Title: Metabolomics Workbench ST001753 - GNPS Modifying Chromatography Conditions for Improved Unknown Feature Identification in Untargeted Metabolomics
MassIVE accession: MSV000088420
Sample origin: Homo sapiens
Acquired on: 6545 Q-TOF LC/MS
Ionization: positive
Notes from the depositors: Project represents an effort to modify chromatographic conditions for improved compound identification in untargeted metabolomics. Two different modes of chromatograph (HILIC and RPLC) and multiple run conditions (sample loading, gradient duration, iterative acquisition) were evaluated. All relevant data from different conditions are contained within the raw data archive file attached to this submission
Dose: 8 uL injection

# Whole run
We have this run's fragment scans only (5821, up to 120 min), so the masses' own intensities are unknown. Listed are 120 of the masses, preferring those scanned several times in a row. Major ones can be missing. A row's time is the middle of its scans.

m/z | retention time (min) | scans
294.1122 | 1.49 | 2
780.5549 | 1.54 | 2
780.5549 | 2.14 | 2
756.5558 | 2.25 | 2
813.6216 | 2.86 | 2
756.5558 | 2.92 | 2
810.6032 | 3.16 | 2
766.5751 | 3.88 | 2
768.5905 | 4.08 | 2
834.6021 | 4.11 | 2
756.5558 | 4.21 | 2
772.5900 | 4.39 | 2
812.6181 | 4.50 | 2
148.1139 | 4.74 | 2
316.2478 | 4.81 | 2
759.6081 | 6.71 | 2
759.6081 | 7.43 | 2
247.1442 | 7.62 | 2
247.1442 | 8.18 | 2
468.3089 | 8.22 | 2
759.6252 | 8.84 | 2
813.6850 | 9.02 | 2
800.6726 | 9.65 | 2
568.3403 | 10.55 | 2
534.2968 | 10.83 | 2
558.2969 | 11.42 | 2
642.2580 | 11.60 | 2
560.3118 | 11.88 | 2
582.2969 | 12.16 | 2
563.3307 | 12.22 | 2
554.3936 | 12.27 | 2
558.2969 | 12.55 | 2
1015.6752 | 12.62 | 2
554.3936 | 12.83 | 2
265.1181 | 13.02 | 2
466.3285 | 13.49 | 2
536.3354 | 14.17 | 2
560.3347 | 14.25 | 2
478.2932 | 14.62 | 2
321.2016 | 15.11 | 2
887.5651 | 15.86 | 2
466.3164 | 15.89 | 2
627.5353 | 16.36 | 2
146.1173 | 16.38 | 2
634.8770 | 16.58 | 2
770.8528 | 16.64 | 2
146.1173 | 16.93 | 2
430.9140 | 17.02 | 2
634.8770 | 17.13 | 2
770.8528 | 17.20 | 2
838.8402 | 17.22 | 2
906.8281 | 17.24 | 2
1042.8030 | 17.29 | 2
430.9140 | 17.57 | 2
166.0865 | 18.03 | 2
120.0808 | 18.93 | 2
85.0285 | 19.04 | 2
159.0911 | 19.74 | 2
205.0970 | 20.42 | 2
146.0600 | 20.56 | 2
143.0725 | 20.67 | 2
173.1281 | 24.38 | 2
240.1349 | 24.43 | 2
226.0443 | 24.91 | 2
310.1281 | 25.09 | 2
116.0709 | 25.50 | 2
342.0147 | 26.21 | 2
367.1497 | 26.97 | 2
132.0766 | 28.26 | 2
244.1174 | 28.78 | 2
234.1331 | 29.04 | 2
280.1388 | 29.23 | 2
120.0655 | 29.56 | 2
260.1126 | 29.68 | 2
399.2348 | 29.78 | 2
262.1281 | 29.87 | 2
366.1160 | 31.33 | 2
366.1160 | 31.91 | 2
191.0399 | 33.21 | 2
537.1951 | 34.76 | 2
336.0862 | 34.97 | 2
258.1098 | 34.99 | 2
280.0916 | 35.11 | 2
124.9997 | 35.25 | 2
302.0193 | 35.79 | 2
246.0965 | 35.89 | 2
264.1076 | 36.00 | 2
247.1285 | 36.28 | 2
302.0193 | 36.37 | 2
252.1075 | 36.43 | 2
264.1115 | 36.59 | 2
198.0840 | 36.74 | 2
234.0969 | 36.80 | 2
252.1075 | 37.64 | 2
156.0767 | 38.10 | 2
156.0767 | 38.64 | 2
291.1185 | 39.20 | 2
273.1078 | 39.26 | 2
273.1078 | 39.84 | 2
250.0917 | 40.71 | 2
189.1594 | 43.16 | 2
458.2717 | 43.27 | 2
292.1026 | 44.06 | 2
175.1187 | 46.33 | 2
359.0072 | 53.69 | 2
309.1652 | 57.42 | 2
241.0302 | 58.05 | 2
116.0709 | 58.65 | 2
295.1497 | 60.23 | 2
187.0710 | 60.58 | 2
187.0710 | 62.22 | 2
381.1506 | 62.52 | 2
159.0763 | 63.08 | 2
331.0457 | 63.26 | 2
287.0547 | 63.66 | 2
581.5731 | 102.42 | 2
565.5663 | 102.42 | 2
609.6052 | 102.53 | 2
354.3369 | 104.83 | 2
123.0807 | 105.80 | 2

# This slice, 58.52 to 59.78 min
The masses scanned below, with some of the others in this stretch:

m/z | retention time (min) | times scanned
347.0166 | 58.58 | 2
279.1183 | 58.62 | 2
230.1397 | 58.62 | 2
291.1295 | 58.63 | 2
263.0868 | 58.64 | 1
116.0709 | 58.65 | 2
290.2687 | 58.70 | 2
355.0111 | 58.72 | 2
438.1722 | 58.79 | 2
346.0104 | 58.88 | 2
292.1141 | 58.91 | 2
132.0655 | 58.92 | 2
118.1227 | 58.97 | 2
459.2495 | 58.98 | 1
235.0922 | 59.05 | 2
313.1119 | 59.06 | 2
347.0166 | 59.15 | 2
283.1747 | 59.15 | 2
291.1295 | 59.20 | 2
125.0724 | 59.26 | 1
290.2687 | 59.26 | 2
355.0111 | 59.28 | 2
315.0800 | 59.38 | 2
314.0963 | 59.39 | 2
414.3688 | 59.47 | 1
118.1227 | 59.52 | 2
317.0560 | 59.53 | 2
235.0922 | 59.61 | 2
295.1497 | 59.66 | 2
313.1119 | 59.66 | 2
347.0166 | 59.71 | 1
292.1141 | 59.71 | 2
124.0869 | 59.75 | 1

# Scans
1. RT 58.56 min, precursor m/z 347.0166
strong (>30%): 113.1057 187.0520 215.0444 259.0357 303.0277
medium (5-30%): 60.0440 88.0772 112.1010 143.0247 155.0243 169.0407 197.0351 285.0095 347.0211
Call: Precursor loses CO2 to 303.0277. Fragments with one fitting formula: 60.0440 C2H6NO+.

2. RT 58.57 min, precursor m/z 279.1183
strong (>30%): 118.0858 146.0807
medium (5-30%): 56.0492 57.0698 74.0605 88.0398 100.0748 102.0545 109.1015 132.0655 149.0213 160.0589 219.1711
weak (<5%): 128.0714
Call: Likely Hydroxyethylethylenediaminetriacetic acid, O=C(O)CN(CCO)CCN(CC(=O)O)CC(=O)O (C10H18N2O7, [M+H]+). Class: Carboxylic acids and derivatives.
Structure candidates for C10H18N2O7 [M+H]+, most likely first:
Hydroxyethylethylenediaminetriacetic acid, O=C(O)CN(CCO)CCN(CC(=O)O)CC(=O)O, p=0.77
other, p=0.23
Peak assignments:
m/z 146.0807 C6H12NO3+ (piece *CCN(CCO)CC(=O)O)
m/z 132.0655 C5H10NO3+ (piece *CN(CCO)CC(=O)O)
m/z 128.0714 C6H10NO2+
m/z 118.0858 C5H12NO2+
m/z 109.1015 C8H13+
m/z 102.0545 C4H8NO2+
m/z 100.0748 C5H10NO+
m/z 88.0398 C3H6NO2+
m/z 74.0605 C3H8NO+
m/z 57.0698 C4H9+
m/z 56.0492 C3H6N+

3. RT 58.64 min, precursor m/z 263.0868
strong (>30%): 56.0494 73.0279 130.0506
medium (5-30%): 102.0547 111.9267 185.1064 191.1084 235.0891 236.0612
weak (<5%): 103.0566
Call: C9H15N2O7+; most likely C9H14N2O7 as [M+H]+. No structure assigned. This scan alone may not settle the call.
Structure candidates for C9H14N2O7 [M+H]+, most likely first:
O=CN(CCN(CC(=O)O)CC(=O)O)CC(=O)O (in silico), p=0.17
other, p=0.83
Peak assignments:
m/z 130.0506 C5H8NO3+
m/z 102.0547 C4H8NO2+
m/z 73.0279 C3H5O2+
m/z 56.0494 C3H6N+

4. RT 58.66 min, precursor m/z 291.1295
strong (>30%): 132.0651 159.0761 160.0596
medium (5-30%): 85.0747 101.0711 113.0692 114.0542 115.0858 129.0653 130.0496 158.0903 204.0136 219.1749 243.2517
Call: Tentatively NC(=O)CN(CCN(CC(=O)O)CC(=O)O)CC(N)=O or a related isomer (C10H18N4O6, [M+H]+). Class: Carboxylic acids and derivatives.
Structure candidates for C10H18N4O6 [M+H]+, most likely first:
NC(=O)CN(CCN(CC(=O)O)CC(=O)O)CC(N)=O, p=0.49
NC(=O)CN(CCN(CC(N)=O)CC(=O)O)CC(=O)O, p=0.15
NC(=O)CN(CCN(CNC=O)CC(=O)O)COC=O, p=0.04
other, p=0.32
Peak assignments:
m/z 160.0596 C6H10NO4+
m/z 159.0761 C6H11N2O3+
m/z 132.0651 C5H10NO3+
m/z 130.0496 C5H8NO3+
m/z 129.0653 C5H9N2O2+
m/z 115.0858 C5H11N2O+
m/z 114.0542 C5H8NO2+
m/z 101.0711 C4H9N2O+

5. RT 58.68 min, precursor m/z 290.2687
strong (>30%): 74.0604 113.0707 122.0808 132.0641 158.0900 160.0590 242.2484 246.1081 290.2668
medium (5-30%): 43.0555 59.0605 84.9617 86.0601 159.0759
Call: Ion formula probably C16H36NO3+. This scan alone may not settle the call.

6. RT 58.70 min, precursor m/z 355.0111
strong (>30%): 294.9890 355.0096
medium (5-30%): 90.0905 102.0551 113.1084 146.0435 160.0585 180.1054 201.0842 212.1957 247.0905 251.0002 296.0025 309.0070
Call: Precursor loses C2H4O2 to 294.9890. Fragments with one fitting formula: 102.0551 C4H8NO2+, 90.0905 C4H12NO+.

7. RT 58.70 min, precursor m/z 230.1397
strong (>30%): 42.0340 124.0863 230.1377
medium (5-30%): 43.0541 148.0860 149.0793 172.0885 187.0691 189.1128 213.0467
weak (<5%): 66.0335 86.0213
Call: Formula candidates: C12H16N5+, score 0.75. If C12H16N5+: assigned ions: 189.1128 C10H13N4+, 148.0860 C8H10N3+, 124.0863 C6H10N3+, 66.0335 C4H4N+, 43.0541 C3H7+, 42.0340 C2H4N+.

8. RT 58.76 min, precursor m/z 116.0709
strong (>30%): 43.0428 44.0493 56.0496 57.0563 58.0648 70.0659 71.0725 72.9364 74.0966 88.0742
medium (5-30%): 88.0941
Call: C5H10NO2+; most likely C5H9NO2 as [M+H]+. No structure assigned.
Structure candidates, most likely first:
C[N+]1(C)CC1C(=O)[O-] as [M+H]+ (in silico), p=0.04
3,3-dimethyl-1,3-oxazolidin-3-ium-2-one, C[N+]1(C)CCOC1=O as [M]+, p=0.04
4-methylmorpholin-2-one, CN1CCOC(=O)C1 as [M+H]+, p=0.04
other, p=0.88
Peak assignments:
m/z 70.0659 C4H8N+ (CH2O2 lost)
m/z 58.0648 C3H8N+ (C2H2O2 lost)
m/z 56.0496 C3H6N+ (C2H4O2 lost)
m/z 44.0493 C2H6N+ (C3H4O2 lost)

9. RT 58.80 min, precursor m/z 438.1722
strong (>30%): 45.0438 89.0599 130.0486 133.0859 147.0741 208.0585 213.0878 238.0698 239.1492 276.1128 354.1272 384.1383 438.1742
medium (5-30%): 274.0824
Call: Precursor loses 3 H2O to 384.1383. Fragments with one fitting formula: 89.0599 C4H9O2+. Often a marker: 89.0599 (polyethylene glycol unit); isomers are possible.

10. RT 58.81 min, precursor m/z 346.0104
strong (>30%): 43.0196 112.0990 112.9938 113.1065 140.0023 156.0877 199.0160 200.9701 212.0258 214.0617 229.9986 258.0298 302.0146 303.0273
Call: Fragments with one fitting formula: 113.1065 C6H13N2+.

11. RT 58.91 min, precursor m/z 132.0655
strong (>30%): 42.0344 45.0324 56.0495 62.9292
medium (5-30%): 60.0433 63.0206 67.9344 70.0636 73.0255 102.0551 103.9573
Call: C5H10NO3+; most likely C5H9NO3 as [M+H]+. No structure assigned.
Peak assignments:
m/z 102.0551 C4H8NO2+ (CH2O lost)
m/z 60.0433 C2H6NO+ (C3H4O2 lost)
m/z 56.0495 C3H6N+ (C2H4O3 lost)
m/z 45.0324 C2H5O+ (C3H5NO2 lost)
m/z 42.0344 C2H4N+ (C3H6O3 lost)

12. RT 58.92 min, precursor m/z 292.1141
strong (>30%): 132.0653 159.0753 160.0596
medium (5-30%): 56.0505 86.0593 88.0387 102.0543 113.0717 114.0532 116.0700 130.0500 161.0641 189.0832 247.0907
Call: [M+H]+ of C10H17N3O7; best candidate, uncertain: NC(=O)CN(CCN(CC(=O)O)CC(=O)O)CC(=O)O. Class: Carboxylic acids and derivatives.
Structure candidates for C10H17N3O7 [M+H]+, most likely first:
NC(=O)CN(CCN(CC(=O)O)CC(=O)O)CC(=O)O, p=0.67
other, p=0.33
Peak assignments:
m/z 247.0907 C9H15N2O6+ (CH3NO lost)
m/z 160.0596 C6H10NO4+
m/z 159.0753 C6H11N2O3+
m/z 132.0653 C5H10NO3+
m/z 130.0500 C5H8NO3+
m/z 116.0700 C5H10NO2+
m/z 113.0717 C5H9N2O+
m/z 102.0543 C4H8NO2+
m/z 88.0387 C3H6NO2+
m/z 86.0593 C4H8NO+
m/z 56.0505 C3H6N+

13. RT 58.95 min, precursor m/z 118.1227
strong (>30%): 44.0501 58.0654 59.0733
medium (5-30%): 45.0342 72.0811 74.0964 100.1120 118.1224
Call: Likely N,N-Diethylethanolamine, CCN(CC)CCO (C6H15NO, [M+H]+). Class: Organonitrogen compounds.
Structure candidates for C6H15NO [M+H]+, most likely first:
N,N-Diethylethanolamine, CCN(CC)CCO, p=0.80
other, p=0.20
Peak assignments:
m/z 118.1224 precursor
m/z 100.1120 C6H14N+ (H2O lost)
m/z 74.0964 C4H12N+ (C2H4O lost)
m/z 72.0811 C4H10N+ (C2H6O lost)
m/z 58.0654 C3H8N+ (C3H8O lost)
m/z 45.0342 C2H5O+ (C4H11N lost)
m/z 44.0501 C2H6N+ (C4H10O lost)

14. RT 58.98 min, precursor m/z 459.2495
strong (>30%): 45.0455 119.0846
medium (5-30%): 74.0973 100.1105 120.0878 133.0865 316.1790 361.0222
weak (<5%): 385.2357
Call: Fragments with one fitting formula: 133.0865 C6H13O3+, 74.0973 C4H12N+. Formula candidates: C25H35N2O6+, score 0.16.

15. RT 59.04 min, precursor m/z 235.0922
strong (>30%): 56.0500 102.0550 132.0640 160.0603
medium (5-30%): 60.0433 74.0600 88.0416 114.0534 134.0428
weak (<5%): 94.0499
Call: [M+H]+ of C8H14N2O6; best candidate, uncertain: Ethylenediaminetriacetic acid, O=C(O)CNCCN(CC(=O)O)CC(=O)O.
Structure candidates for C8H14N2O6 [M+H]+, most likely first:
Ethylenediaminetriacetic acid, O=C(O)CNCCN(CC(=O)O)CC(=O)O, p=0.68
other, p=0.32
Peak assignments:
m/z 160.0603 C6H10NO4+ (C2H5NO2 lost)
m/z 102.0550 C4H8NO2+
m/z 94.0499 C2H8NO3+
m/z 74.0600 C3H8NO+
m/z 60.0433 C2H6NO+
m/z 56.0500 C3H6N+

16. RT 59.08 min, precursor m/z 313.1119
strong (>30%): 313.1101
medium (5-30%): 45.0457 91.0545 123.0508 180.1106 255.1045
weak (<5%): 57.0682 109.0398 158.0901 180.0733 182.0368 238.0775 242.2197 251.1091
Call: Ion formula probably C10H18N4NaO6+. This scan alone may not settle the call.
Peak assignments:
m/z 313.1101 precursor
m/z 255.1045 C8H16N4NaO4+ (C2H2O2 lost)
m/z 180.1106 C7H15N3NaO+
m/z 180.0733 C6H11N3NaO2+
m/z 158.0901 C4H13N3NaO2+
m/z 109.0398 C5H5N2O+
m/z 91.0545 C7H7+

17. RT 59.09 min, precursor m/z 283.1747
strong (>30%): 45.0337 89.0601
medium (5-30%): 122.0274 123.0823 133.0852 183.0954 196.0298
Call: [M+H]+ of C12H26O7; best candidate, uncertain: Hexaethylene glycol, OCCOCCOCCOCCOCCOCCO. Class: Organooxygen compounds.
Structure candidates for C12H26O7 [M+H]+, most likely first:
Hexaethylene glycol, OCCOCCOCCOCCOCCOCCO, p=0.67
other, p=0.33
Peak assignments:
m/z 133.0852 C6H13O3+
m/z 89.0601 C4H9O2+
m/z 45.0337 C2H5O+

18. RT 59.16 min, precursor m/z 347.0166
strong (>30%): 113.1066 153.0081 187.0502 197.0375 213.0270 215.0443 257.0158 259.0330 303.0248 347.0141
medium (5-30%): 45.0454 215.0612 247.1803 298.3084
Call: Ion formula probably C12H7ClF3N4O3+. This scan alone may not settle the call.
Peak assignments:
m/z 347.0141 precursor
m/z 303.0248 C11H7ClF3N4O+ (CO2 lost)
m/z 259.0330 C10H6F3N2O3+ (C2HClN2 lost)
m/z 257.0158 C10H4F3N2O3+ (C2H3ClN2 lost)
m/z 215.0443 C11H7N2O3+
m/z 213.0270 C9H4F3N2O+
m/z 187.0502 C10H7N2O2+
m/z 153.0081 C6H4ClN3+•

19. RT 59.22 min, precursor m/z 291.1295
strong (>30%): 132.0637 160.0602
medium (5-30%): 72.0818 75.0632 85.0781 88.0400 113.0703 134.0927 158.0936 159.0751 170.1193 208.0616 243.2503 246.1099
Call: C10H19N4O6+; most likely C10H18N4O6 as [M+H]+. No structure assigned. Class: Carboxylic acids and derivatives.
Structure candidates for C10H18N4O6 [M+H]+, most likely first:
NC(=O)CN(CCN(CC(=O)O)CC(=O)O)CC(N)=O, p=0.31
NC(=O)CN(CCN(CC(N)=O)CC(=O)O)CC(=O)O, p=0.15
NC(=O)CN(CCN(CNC=O)CC(=O)O)COC=O, p=0.04
other, p=0.50
Peak assignments:
m/z 160.0602 C6H10NO4+
m/z 134.0927 C4H12N3O2+
m/z 113.0703 C5H9N2O+
m/z 88.0400 C3H6NO2+

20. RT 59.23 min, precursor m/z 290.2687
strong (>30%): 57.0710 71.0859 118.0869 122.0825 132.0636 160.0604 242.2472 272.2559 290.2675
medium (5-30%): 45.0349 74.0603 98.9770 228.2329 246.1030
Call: Ion formula probably C16H36NO3+.

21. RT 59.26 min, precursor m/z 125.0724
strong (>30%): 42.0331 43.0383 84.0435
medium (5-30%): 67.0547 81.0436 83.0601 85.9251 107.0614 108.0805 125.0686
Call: Precursor loses H2O to 107.0614. Fragments with one fitting formula: 83.0601 C4H7N2+, 67.0547 C5H7+.

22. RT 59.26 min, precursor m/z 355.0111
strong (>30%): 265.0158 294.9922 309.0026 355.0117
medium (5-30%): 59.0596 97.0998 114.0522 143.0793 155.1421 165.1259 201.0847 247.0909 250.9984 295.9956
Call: Fragments with one fitting formula: 59.0596 C2H7N2+.

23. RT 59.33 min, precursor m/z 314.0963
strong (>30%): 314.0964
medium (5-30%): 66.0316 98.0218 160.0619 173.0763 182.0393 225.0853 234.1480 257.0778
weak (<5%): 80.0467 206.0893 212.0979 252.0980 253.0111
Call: C10H17N3NaO7+; most likely C10H17N3O7 as [M+Na]+. No structure assigned. Class: Carboxylic acids and derivatives. This scan alone may not settle the call.
Structure candidates for C10H17N3O7 [M+Na]+, most likely first:
NC(=O)CN(CCN(CC(=O)O)CC(=O)O)CC(=O)O, p=0.38
O=C(O)CNC(=O)CNCCN(CC(=O)O)CC(=O)O (in silico), p=0.03
other, p=0.59
Peak assignments:
m/z 314.0964 precursor
m/z 257.0778 C10H13N2O6+
m/z 206.0893 C8H13N3NaO2+
m/z 160.0619 C9H8N2O+•
m/z 98.0218 C2H5NNaO2+
m/z 80.0467 C3H7NNa+
m/z 66.0316 C2H5NNa+

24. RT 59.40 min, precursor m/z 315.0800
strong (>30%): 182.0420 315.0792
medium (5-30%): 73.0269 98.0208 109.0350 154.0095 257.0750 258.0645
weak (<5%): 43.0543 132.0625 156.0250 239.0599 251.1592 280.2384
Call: Likely EDTA, O=C(O)CN(CCN(CC(=O)O)CC(=O)O)CC(=O)O (C10H16N2O8, [M+Na]+). Class: Carboxylic acids and derivatives. This scan alone may not settle the call.
Structure candidates for C10H16N2O8 [M+Na]+, most likely first:
EDTA, O=C(O)CN(CCN(CC(=O)O)CC(=O)O)CC(=O)O, p=0.79
other, p=0.21
Peak assignments:
m/z 315.0792 precursor
m/z 182.0420 C6H9NNaO4+
m/z 98.0208 C2H5NNaO2+
m/z 43.0543 C3H7+

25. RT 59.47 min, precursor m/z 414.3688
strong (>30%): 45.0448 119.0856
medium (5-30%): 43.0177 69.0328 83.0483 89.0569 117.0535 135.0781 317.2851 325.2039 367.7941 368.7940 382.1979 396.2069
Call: Fragments with one fitting formula: 119.0856 C9H11+, 117.0535 C5H9O3+, 43.0177 C2H3O+. Formula candidates: C23H48N3O3+, score 0.43.

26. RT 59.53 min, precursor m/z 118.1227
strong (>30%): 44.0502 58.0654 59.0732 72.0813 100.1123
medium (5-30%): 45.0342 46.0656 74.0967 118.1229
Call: Likely N,N-Diethylethanolamine, CCN(CC)CCO (C6H15NO, [M+H]+). Class: Organonitrogen compounds.
Structure candidates for C6H15NO [M+H]+, most likely first:
N,N-Diethylethanolamine, CCN(CC)CCO, p=0.80
other, p=0.20
Peak assignments:
m/z 118.1229 precursor
m/z 100.1123 C6H14N+ (H2O lost)
m/z 74.0967 C4H12N+ (C2H4O lost)
m/z 72.0813 C4H10N+ (C2H6O lost)
m/z 58.0654 C3H8N+ (C3H8O lost)
m/z 46.0656 C2H8N+ (C4H8O lost)
m/z 45.0342 C2H5O+ (C4H11N lost)
m/z 44.0502 C2H6N+ (C4H10O lost)

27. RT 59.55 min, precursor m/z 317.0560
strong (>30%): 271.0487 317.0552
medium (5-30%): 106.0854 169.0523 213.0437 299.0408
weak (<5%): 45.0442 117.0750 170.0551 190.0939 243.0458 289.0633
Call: Precursor loses CH2O2 to 271.0487. Fragments with one fitting formula: 106.0854 C4H12NO2+. Formula candidates: C10H13N4O6S+, score 0.22.

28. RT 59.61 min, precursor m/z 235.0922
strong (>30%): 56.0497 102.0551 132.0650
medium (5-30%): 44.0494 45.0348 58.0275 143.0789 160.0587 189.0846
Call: [M+H]+ of C8H14N2O6; best candidate, uncertain: Ethylenediaminetriacetic acid, O=C(O)CNCCN(CC(=O)O)CC(=O)O. Class: Carboxylic acids and derivatives.
Structure candidates for C8H14N2O6 [M+H]+, most likely first:
Ethylenediaminetriacetic acid, O=C(O)CNCCN(CC(=O)O)CC(=O)O, p=0.70
other, p=0.30
Peak assignments:
m/z 132.0650 C5H10NO3+
m/z 102.0551 C4H8NO2+
m/z 56.0497 C3H6N+
m/z 44.0494 C2H6N+

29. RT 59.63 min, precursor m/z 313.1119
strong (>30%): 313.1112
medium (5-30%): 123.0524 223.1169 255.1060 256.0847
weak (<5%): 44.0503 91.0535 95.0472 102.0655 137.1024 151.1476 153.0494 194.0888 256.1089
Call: Ion formula probably C10H18N4NaO6+. Class: Carboxylic acids and derivatives.
Structure candidates for C10H18N4O6 [M+Na]+, most likely first:
Argininosuccinic acid, N=C(NCCCC(N)C(=O)O)NC(CC(=O)O)C(=O)O, p=0.10
NC(=O)CN(CCN(CC(N)=O)CC(=O)O)CC(=O)O, p=0.06
other, p=0.84
Peak assignments:
m/z 313.1112 precursor
m/z 255.1060 C8H16N4NaO4+ (C2H2O2 lost)
m/z 223.1169 C8H16N4NaO2+ (C2H2O4 lost)
m/z 194.0888 C7H13N3NaO2+
m/z 153.0494 C3H9N2O5+
m/z 123.0524 C4H8N2NaO+
m/z 102.0655 C3H8N3O+
m/z 95.0472 C4H8NaO+
m/z 91.0535 C7H7+
m/z 44.0503 C2H6N+

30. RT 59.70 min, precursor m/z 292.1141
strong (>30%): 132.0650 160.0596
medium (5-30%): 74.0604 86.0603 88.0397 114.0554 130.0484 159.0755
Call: [M+H]+ of C10H17N3O7; best candidate, uncertain: NC(=O)CN(CCN(CC(=O)O)CC(=O)O)CC(=O)O. Class: Carboxylic acids and derivatives.
Structure candidates for C10H17N3O7 [M+H]+, most likely first:
NC(=O)CN(CCN(CC(=O)O)CC(=O)O)CC(=O)O, p=0.69
other, p=0.31
Peak assignments:
m/z 160.0596 C6H10NO4+
m/z 159.0755 C6H11N2O3+
m/z 132.0650 C5H10NO3+
m/z 114.0554 C5H8NO2+
m/z 88.0397 C3H6NO2+
m/z 86.0603 C4H8NO+
m/z 74.0604 C3H8NO+

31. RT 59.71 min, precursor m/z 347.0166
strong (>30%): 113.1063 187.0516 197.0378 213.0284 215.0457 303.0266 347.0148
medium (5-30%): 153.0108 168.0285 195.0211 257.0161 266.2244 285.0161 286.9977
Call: Precursor loses CO2 to 303.0266. Fragments with one fitting formula: 113.1063 C6H13N2+.

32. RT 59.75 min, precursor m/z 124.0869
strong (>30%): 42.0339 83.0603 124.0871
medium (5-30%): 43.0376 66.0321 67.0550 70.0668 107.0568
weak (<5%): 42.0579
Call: Ion formula C6H10N3+; adduct and structure open. This scan alone may not settle the call.
Peak assignments:
m/z 124.0871 precursor
m/z 83.0603 C4H7N2+ (C2H3N lost)
m/z 67.0550 C5H7+ (CH3N3 lost)
m/z 42.0339 C2H4N+ (C4H6N2 lost)

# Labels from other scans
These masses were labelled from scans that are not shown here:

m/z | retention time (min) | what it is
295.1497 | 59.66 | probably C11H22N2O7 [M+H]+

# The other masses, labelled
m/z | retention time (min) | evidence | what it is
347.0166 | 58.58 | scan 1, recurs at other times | unknown (perhaps background, or a peak's tail)
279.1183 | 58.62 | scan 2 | likely Hydroxyethylethylenediaminetriacetic acid, C10H18N2O7 [M+H]+, usually a lab contaminant
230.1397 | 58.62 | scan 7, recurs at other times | unknown (perhaps background, or a peak's tail)
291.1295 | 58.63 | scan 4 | tentatively NC(=O)CN(CCN(CC(=O)O)CC(=O)O)CC(N)=O or an isomer, C10H18N4O6 [M+H]+
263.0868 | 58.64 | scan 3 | probably C9H14N2O7 [M+H]+
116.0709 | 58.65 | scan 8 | probably C5H9NO2 [M+H]+
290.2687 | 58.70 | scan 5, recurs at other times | tentatively C16H36NO3+ (perhaps background, or a peak's tail)
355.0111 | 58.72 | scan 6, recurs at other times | unknown (perhaps background, or a peak's tail)
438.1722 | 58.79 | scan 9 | unknown
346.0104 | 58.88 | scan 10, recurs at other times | unknown (perhaps background, or a peak's tail)
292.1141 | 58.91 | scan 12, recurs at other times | tentatively NC(=O)CN(CCN(CC(=O)O)CC(=O)O)CC(=O)O, C10H17N3O7 [M+H]+, usually a lab contaminant (perhaps background, or a peak's tail)
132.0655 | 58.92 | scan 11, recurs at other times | probably C5H9NO3 [M+H]+ (perhaps background, or a peak's tail)
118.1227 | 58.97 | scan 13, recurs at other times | likely N,N-Diethylethanolamine, C6H15NO [M+H]+, usually a lab contaminant (perhaps background, or a peak's tail)
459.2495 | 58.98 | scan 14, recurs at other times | unknown (perhaps background, or a peak's tail)
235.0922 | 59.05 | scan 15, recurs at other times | tentatively Ethylenediaminetriacetic acid, C8H14N2O6 [M+H]+ (perhaps background, or a peak's tail)
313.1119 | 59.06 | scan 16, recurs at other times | tentatively C10H18N4NaO6+ (perhaps background, or a peak's tail)
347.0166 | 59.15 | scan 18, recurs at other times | tentatively C12H7ClF3N4O3+ (perhaps background, or a peak's tail)
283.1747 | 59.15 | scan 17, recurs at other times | tentatively Hexaethylene glycol, C12H26O7 [M+H]+, usually a lab contaminant (perhaps background, or a peak's tail)
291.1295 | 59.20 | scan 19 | probably C10H18N4O6 [M+H]+
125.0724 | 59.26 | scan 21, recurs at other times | unknown (perhaps background, or a peak's tail)
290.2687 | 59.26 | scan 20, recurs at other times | tentatively C16H36NO3+ (perhaps background, or a peak's tail)
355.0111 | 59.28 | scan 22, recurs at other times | unknown (perhaps background, or a peak's tail)
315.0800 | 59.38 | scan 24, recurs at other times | likely EDTA, C10H16N2O8 [M+Na]+, usually a lab contaminant (perhaps background, or a peak's tail)
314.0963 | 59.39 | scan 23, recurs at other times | probably C10H17N3O7 [M+Na]+ (perhaps background, or a peak's tail)
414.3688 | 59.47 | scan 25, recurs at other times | unknown (perhaps background, or a peak's tail)
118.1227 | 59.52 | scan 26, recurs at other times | likely N,N-Diethylethanolamine, C6H15NO [M+H]+, usually a lab contaminant (perhaps background, or a peak's tail)
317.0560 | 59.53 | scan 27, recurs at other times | unknown (perhaps background, or a peak's tail)
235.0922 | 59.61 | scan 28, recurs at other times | tentatively Ethylenediaminetriacetic acid, C8H14N2O6 [M+H]+ (perhaps background, or a peak's tail)
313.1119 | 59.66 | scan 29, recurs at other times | tentatively C10H18N4NaO6+ (perhaps background, or a peak's tail)
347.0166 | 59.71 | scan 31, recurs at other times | unknown (perhaps background, or a peak's tail)
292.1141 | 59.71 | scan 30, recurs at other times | tentatively NC(=O)CN(CCN(CC(=O)O)CC(=O)O)CC(=O)O, C10H17N3O7 [M+H]+, usually a lab contaminant (perhaps background, or a peak's tail)
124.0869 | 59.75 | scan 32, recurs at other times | probably C6H10N3+ (perhaps background, or a peak's tail)